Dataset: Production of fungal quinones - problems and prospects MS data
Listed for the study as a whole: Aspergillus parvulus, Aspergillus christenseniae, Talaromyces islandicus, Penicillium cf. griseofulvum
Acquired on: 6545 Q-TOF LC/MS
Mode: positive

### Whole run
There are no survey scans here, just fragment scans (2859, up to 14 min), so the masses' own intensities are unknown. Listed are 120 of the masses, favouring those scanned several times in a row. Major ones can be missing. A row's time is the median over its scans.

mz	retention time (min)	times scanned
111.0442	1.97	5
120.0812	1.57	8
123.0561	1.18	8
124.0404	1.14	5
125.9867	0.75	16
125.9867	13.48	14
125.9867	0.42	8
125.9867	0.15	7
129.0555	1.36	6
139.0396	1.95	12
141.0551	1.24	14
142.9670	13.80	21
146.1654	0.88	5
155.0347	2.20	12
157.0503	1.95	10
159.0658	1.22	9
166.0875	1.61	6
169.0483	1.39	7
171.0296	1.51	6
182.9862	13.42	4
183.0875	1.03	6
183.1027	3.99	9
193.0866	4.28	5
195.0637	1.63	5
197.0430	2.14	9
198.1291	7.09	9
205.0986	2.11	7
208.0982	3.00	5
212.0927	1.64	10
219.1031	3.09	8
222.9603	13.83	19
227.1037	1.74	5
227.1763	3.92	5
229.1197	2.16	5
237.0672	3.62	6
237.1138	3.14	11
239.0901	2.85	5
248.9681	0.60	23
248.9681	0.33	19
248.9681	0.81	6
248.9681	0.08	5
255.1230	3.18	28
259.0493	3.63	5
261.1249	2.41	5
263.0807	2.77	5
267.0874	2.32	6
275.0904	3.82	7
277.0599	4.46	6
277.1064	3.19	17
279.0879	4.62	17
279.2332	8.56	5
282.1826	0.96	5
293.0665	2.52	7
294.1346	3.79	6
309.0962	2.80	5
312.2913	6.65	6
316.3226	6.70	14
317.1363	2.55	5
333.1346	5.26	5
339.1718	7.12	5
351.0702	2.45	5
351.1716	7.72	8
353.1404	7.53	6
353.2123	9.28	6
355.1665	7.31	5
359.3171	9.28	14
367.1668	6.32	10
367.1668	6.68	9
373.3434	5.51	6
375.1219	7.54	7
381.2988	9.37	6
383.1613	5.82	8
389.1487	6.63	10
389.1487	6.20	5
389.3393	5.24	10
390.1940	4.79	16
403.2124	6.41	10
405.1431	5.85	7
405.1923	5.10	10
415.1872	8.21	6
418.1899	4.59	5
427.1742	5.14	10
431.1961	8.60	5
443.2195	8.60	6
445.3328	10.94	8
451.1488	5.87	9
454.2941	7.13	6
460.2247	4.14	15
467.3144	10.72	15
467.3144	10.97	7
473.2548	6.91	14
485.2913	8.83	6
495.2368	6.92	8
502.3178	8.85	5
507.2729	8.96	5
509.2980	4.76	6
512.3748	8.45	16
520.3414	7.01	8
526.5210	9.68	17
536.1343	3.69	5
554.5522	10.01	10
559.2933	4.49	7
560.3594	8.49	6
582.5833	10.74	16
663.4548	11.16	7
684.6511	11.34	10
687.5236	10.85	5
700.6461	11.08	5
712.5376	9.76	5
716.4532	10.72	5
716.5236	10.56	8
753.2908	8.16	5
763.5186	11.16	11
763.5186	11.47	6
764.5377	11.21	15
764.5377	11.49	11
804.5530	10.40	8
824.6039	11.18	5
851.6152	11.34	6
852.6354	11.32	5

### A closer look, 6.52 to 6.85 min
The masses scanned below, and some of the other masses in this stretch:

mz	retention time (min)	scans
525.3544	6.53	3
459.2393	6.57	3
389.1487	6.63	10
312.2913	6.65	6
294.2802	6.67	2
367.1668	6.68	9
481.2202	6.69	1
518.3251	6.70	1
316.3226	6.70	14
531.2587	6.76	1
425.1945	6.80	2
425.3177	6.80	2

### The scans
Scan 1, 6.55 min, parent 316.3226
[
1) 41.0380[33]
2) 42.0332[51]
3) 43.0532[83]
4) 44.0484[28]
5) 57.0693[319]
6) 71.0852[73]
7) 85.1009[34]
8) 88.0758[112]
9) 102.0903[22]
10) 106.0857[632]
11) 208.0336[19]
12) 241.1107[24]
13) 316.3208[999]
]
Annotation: Composition C19H42NO2+; not identified further.
Peak assignments:
  316.3208 C19H42NO2+ precursor
  85.1009 C6H13+
  71.0852 C5H11+
  57.0693 C4H9+
  43.0532 C3H7+
  41.0380 C3H5+

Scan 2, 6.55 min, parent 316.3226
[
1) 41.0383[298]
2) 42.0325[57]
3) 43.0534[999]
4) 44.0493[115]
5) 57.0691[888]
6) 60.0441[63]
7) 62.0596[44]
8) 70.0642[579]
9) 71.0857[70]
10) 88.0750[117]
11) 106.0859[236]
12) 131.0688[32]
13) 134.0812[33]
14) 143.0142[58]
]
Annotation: Ion C19H42NO2+, likely [M+H]+ of C19H41NO2; structure open. Likely class: Organonitrogen compounds.
Chance of each structure for C19H41NO2 [M+H]+:
  2-[2-hydroxyethyl(pentadecyl)amino]ethanol, CCCCCCCCCCCCCCCN(CCO)CCO 0.44
  2-[2-hydroxyethyl(13-methyltetradecyl)amino]ethanol, CC(C)CCCCCCCCCCCCN(CCO)CCO 0.04
  other 0.52
Peak assignments:
  106.0859 C4H12NO2+
  88.0750 C4H10NO+
  71.0857 C5H11+
  70.0642 C4H8N+
  62.0596 C2H8NO+
  60.0441 C2H6NO+
  57.0691 C4H9+
  44.0493 C2H6N+
  43.0534 C3H7+
  42.0325 C2H4N+
  41.0383 C3H5+

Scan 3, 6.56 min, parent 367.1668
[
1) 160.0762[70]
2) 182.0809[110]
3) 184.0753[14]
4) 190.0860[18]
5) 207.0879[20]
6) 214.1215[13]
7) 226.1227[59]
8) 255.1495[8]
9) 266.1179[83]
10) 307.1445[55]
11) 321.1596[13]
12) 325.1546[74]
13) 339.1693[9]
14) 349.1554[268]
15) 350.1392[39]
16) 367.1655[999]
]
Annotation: Ion C21H23N2O4+, likely [M+H]+ of C21H22N2O4; structure open.
Chance of each structure for C21H22N2O4 [M+H]+:
  Speradine a, CC(=O)C1=C(O)C2C3C4C(=O)N(C)c5cccc(c54)CC3C(C)(C)N2C1=O 0.40
  other 0.60
Peak assignments:
  367.1655 C21H23N2O4+ precursor
  350.1392 C21H20NO4+
  349.1554 C21H21N2O3+
  325.1546 C19H21N2O3+
  321.1596 C20H21N2O2+
  307.1445 C19H19N2O2+
  266.1179 C17H16NO2+
  226.1227 C15H16NO+
  214.1215 C14H16NO+
  190.0860 C11H12NO2+
  184.0753 C12H10NO+
  182.0809 C9H12NO3+
  160.0762 C10H10NO+

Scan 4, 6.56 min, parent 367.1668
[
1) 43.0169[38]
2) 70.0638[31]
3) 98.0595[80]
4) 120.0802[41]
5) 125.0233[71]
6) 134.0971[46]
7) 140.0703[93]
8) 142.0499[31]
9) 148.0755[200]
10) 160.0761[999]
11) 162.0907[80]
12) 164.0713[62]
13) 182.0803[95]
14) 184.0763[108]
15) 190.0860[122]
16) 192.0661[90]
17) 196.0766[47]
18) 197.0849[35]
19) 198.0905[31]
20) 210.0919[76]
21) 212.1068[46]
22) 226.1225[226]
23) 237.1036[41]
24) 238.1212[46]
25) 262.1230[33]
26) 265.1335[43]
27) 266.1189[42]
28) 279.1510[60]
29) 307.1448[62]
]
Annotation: Ion C21H23N2O4+, likely [M+H]+ of C21H22N2O4; structure open.
Chance of each structure for C21H22N2O4 [M+H]+:
  Speradine a, CC(=O)C1=C(O)C2C3C4C(=O)N(C)c5cccc(c54)CC3C(C)(C)N2C1=O 0.42
  other 0.58
Peak assignments:
  307.1448 C19H19N2O2+
  265.1335 C17H17N2O+
  238.1212 C16H16NO+
  226.1225 C15H16NO+
  212.1068 C14H14NO+
  210.0919 C14H12NO+
  196.0766 C13H10NO+
  192.0661 C10H10NO3+
  190.0860 C11H12NO2+
  184.0763 C12H10NO+
  182.0803 C9H12NO3+
  164.0713 C9H10NO2+
  162.0907 C10H12NO+
  160.0761 C10H10NO+
  148.0755 C9H10NO+
  140.0703 C7H10NO2+
  134.0971 C9H12N+
  125.0233 C6H5O3+
  120.0802 C8H10N+
  98.0595 C5H8NO+

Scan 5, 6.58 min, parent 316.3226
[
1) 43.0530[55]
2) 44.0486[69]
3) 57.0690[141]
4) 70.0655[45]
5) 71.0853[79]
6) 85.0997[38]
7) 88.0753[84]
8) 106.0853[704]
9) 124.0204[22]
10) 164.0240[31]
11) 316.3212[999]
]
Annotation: Composition C19H42NO2+; not identified further.
Peak assignments:
  316.3212 C19H42NO2+ precursor
  85.0997 C6H13+
  71.0853 C5H11+
  57.0690 C4H9+
  43.0530 C3H7+

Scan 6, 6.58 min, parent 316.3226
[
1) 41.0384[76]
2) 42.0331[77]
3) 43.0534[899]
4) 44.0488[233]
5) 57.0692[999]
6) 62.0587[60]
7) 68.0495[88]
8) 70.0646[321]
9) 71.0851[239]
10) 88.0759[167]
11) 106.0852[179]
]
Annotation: Ion C19H42NO2+, likely [M+H]+ of C19H41NO2; structure open.
Chance of each structure for C19H41NO2 [M+H]+:
  2-[2-hydroxyethyl(pentadecyl)amino]ethanol, CCCCCCCCCCCCCCCN(CCO)CCO 0.44
  2-[2-hydroxyethyl(13-methyltetradecyl)amino]ethanol, CC(C)CCCCCCCCCCCCN(CCO)CCO 0.04
  other 0.52
Peak assignments:
  106.0852 C4H12NO2+
  88.0759 C4H10NO+
  71.0851 C5H11+
  70.0646 C4H8N+
  68.0495 C4H6N+
  62.0587 C2H8NO+
  57.0692 C4H9+
  44.0488 C2H6N+
  43.0534 C3H7+
  42.0331 C2H4N+
  41.0384 C3H5+

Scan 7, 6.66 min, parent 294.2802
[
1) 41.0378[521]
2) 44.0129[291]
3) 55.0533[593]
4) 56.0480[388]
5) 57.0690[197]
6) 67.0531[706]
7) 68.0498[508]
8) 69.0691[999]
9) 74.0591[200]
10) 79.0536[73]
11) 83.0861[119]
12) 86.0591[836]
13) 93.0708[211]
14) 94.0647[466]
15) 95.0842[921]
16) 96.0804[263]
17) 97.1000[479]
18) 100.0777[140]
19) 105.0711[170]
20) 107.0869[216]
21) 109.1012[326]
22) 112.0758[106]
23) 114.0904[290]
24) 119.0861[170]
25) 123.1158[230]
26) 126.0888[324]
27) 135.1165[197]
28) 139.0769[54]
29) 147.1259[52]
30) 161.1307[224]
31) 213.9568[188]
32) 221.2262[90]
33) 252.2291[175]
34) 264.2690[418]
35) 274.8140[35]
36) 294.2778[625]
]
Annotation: Composition C19H36NO+; not identified further.
Peak assignments:
  294.2778 C19H36NO+ precursor
  264.2690 C18H34N+
  221.2262 C16H29+
  161.1307 C12H17+
  135.1165 C10H15+
  123.1158 C9H15+
  119.0861 C9H11+
  114.0904 C6H12NO+
  112.0758 C6H10NO+
  109.1012 C8H13+
  97.1000 C7H13+
  96.0804 C6H10N+
  95.0842 C7H11+
  94.0647 C6H8N+
  93.0708 C7H9+
  86.0591 C4H8NO+
  83.0861 C6H11+
  79.0536 C6H7+
  74.0591 C3H8NO+
  69.0691 C5H9+
  68.0498 C4H6N+
  67.0531 C5H7+
  57.0690 C4H9+
  55.0533 C4H7+
  44.0129 CH2NO+
  41.0378 C3H5+

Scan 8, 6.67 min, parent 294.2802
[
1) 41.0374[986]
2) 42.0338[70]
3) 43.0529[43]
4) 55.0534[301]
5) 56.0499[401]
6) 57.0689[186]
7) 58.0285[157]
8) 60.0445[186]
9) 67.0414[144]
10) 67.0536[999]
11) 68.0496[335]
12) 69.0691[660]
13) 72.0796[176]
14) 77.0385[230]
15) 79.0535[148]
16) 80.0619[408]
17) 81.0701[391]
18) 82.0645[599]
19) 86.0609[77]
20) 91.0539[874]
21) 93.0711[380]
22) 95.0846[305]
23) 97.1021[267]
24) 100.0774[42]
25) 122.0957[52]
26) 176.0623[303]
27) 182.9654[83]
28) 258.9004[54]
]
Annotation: Composition C19H36NO+; not identified further. A better scan would help confirm this.
Peak assignments:
  122.0957 C8H12N+
  97.1021 C7H13+
  95.0846 C7H11+
  91.0539 C7H7+
  86.0609 C4H8NO+
  82.0645 C5H8N+
  81.0701 C6H9+
  79.0535 C6H7+
  77.0385 C6H5+
  72.0796 C4H10N+
  69.0691 C5H9+
  68.0496 C4H6N+
  67.0536 C5H7+
  60.0445 C2H6NO+
  58.0285 C2H4NO+
  57.0689 C4H9+
  56.0499 C3H6N+
  55.0534 C4H7+
  43.0529 C3H7+
  42.0338 C2H4N+
  41.0374 C3H5+

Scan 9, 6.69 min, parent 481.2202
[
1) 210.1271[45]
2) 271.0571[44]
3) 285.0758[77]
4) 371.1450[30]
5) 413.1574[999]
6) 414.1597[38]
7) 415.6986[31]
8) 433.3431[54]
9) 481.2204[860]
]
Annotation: Tentative composition C26H34NaO7+. Another ion of the same compound would help confirm this.

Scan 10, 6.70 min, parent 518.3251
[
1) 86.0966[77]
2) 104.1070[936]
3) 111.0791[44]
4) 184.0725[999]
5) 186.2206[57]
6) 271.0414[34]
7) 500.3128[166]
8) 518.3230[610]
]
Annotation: Fragments are those of a lysophosphatidylcholine. Mass fits LPC 18:3, C26H48NO7P, as [M+H]+.
Peak assignments:
  518.3230 C26H49NO7P+ precursor
  500.3128 C26H47NO6P+
  186.2206 C12H28N+
  184.0725 C5H15NO4P+
  111.0791 C7H11O+
  104.1070 C5H14NO+
  86.0966 C5H12N+

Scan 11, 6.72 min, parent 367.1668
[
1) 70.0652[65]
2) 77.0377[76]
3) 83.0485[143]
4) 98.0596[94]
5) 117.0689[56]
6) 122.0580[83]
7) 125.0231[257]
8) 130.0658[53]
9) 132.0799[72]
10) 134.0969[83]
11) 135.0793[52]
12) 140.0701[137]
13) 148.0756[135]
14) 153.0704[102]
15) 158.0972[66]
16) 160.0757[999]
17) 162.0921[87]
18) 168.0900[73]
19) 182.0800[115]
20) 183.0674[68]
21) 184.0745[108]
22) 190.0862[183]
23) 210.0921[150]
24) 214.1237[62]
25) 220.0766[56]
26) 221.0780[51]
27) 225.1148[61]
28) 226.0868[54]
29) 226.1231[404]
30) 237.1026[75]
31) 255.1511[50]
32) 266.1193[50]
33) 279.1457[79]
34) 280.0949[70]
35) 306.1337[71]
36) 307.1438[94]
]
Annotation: Tentative composition C21H23N2O4+.
Peak assignments:
  307.1438 C19H19N2O2+
  280.0949 C17H14NO3+
  237.1026 C15H13N2O+
  226.1231 C15H16NO+
  226.0868 C14H12NO2+
  220.0766 C15H10NO+
  210.0921 C14H12NO+
  190.0862 C11H12NO2+
  182.0800 C9H12NO3+
  162.0921 C10H12NO+
  160.0757 C10H10NO+
  158.0972 C11H12N+
  153.0704 C12H9+
  148.0756 C9H10NO+
  140.0701 C7H10NO2+
  135.0793 C9H11O+
  134.0969 C9H12N+
  132.0799 C9H10N+
  130.0658 C9H8N+
  125.0231 C6H5O3+
  117.0689 C9H9+
  98.0596 C5H8NO+
  83.0485 C5H7O+
  77.0377 C6H5+
  70.0652 C4H8N+

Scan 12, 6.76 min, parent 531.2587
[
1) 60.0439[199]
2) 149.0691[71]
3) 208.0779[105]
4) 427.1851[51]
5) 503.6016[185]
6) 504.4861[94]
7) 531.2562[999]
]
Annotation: Tentative composition C27H40NaO9+. A better scan would help confirm this.

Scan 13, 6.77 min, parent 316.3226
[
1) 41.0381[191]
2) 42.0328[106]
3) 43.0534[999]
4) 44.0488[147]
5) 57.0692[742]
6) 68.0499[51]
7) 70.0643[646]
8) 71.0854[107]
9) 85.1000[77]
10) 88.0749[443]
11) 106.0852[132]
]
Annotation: Ion C19H42NO2+, likely [M+H]+ of C19H41NO2; structure open.
Chance of each structure for C19H41NO2 [M+H]+:
  2-[2-hydroxyethyl(pentadecyl)amino]ethanol, CCCCCCCCCCCCCCCN(CCO)CCO 0.44
  2-[2-hydroxyethyl(13-methyltetradecyl)amino]ethanol, CC(C)CCCCCCCCCCCCN(CCO)CCO 0.04
  other 0.52
Peak assignments:
  106.0852 C4H12NO2+
  88.0749 C4H10NO+
  85.1000 C6H13+
  71.0854 C5H11+
  70.0643 C4H8N+
  68.0499 C4H6N+
  57.0692 C4H9+
  44.0488 C2H6N+
  43.0534 C3H7+
  42.0328 C2H4N+
  41.0381 C3H5+

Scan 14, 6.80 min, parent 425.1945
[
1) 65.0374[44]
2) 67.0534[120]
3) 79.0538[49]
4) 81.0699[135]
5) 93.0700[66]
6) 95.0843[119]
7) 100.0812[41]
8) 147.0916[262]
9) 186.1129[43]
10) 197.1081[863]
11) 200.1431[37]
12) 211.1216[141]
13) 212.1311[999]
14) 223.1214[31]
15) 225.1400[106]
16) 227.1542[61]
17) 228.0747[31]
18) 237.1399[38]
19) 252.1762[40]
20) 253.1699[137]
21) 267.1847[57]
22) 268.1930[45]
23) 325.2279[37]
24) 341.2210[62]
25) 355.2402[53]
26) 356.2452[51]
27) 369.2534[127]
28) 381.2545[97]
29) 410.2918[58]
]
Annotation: Small ions: 93.0700 C7H9+, 81.0699 C6H9+. Candidate ion formulas, none certain: C20H29N2O8+, score 0.16.

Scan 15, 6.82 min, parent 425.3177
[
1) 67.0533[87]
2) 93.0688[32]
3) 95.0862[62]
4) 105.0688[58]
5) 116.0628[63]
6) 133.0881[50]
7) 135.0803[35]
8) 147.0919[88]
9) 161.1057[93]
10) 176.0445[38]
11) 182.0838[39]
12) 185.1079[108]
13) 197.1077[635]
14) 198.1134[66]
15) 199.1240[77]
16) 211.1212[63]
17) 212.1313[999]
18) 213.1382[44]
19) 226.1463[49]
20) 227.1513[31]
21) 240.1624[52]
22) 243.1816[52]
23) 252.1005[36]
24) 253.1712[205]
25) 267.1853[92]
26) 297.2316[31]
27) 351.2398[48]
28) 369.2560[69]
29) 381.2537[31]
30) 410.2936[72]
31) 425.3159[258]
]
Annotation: Ion C27H41N2O2+, likely [M+H]+ of C27H40N2O2; structure open.
Peak assignments:
  425.3159 C27H41N2O2+ precursor
  351.2398 C23H31N2O+
  267.1853 C18H23N2+
  213.1382 C14H17N2+
  212.1313 C14H16N2+•
  211.1212 C14H15N2+
  197.1077 C13H13N2+
  185.1079 C12H13N2+
  161.1057 C10H13N2+
  147.0919 C9H11N2+
  105.0688 C8H9+
  95.0862 C7H11+
  67.0533 C5H7+

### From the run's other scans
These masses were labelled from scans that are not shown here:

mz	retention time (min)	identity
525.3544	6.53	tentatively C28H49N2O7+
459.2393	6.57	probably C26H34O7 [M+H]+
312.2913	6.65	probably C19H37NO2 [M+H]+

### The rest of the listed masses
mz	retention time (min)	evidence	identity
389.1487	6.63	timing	probably [M+Na]+ of the molecule that gives 367.1668 (C21H22N2O4)
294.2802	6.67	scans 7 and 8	C19H36NO+
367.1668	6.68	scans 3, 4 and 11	probably C21H22N2O4 [M+H]+
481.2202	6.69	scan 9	tentatively C26H34NaO7+
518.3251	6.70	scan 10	LPC 18:3, C26H48NO7P [M+H]+
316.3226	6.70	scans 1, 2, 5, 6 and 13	probably C19H41NO2 [M+H]+
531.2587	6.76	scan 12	tentatively C27H40NaO9+
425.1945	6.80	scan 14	unassigned
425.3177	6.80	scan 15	probably C27H40N2O2 [M+H]+

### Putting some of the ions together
- At 6.68 min, 2 masses probably come from one molecule, C21H22N2O4: 367.1668 [M+H]+ and 389.1487 [M+Na]+.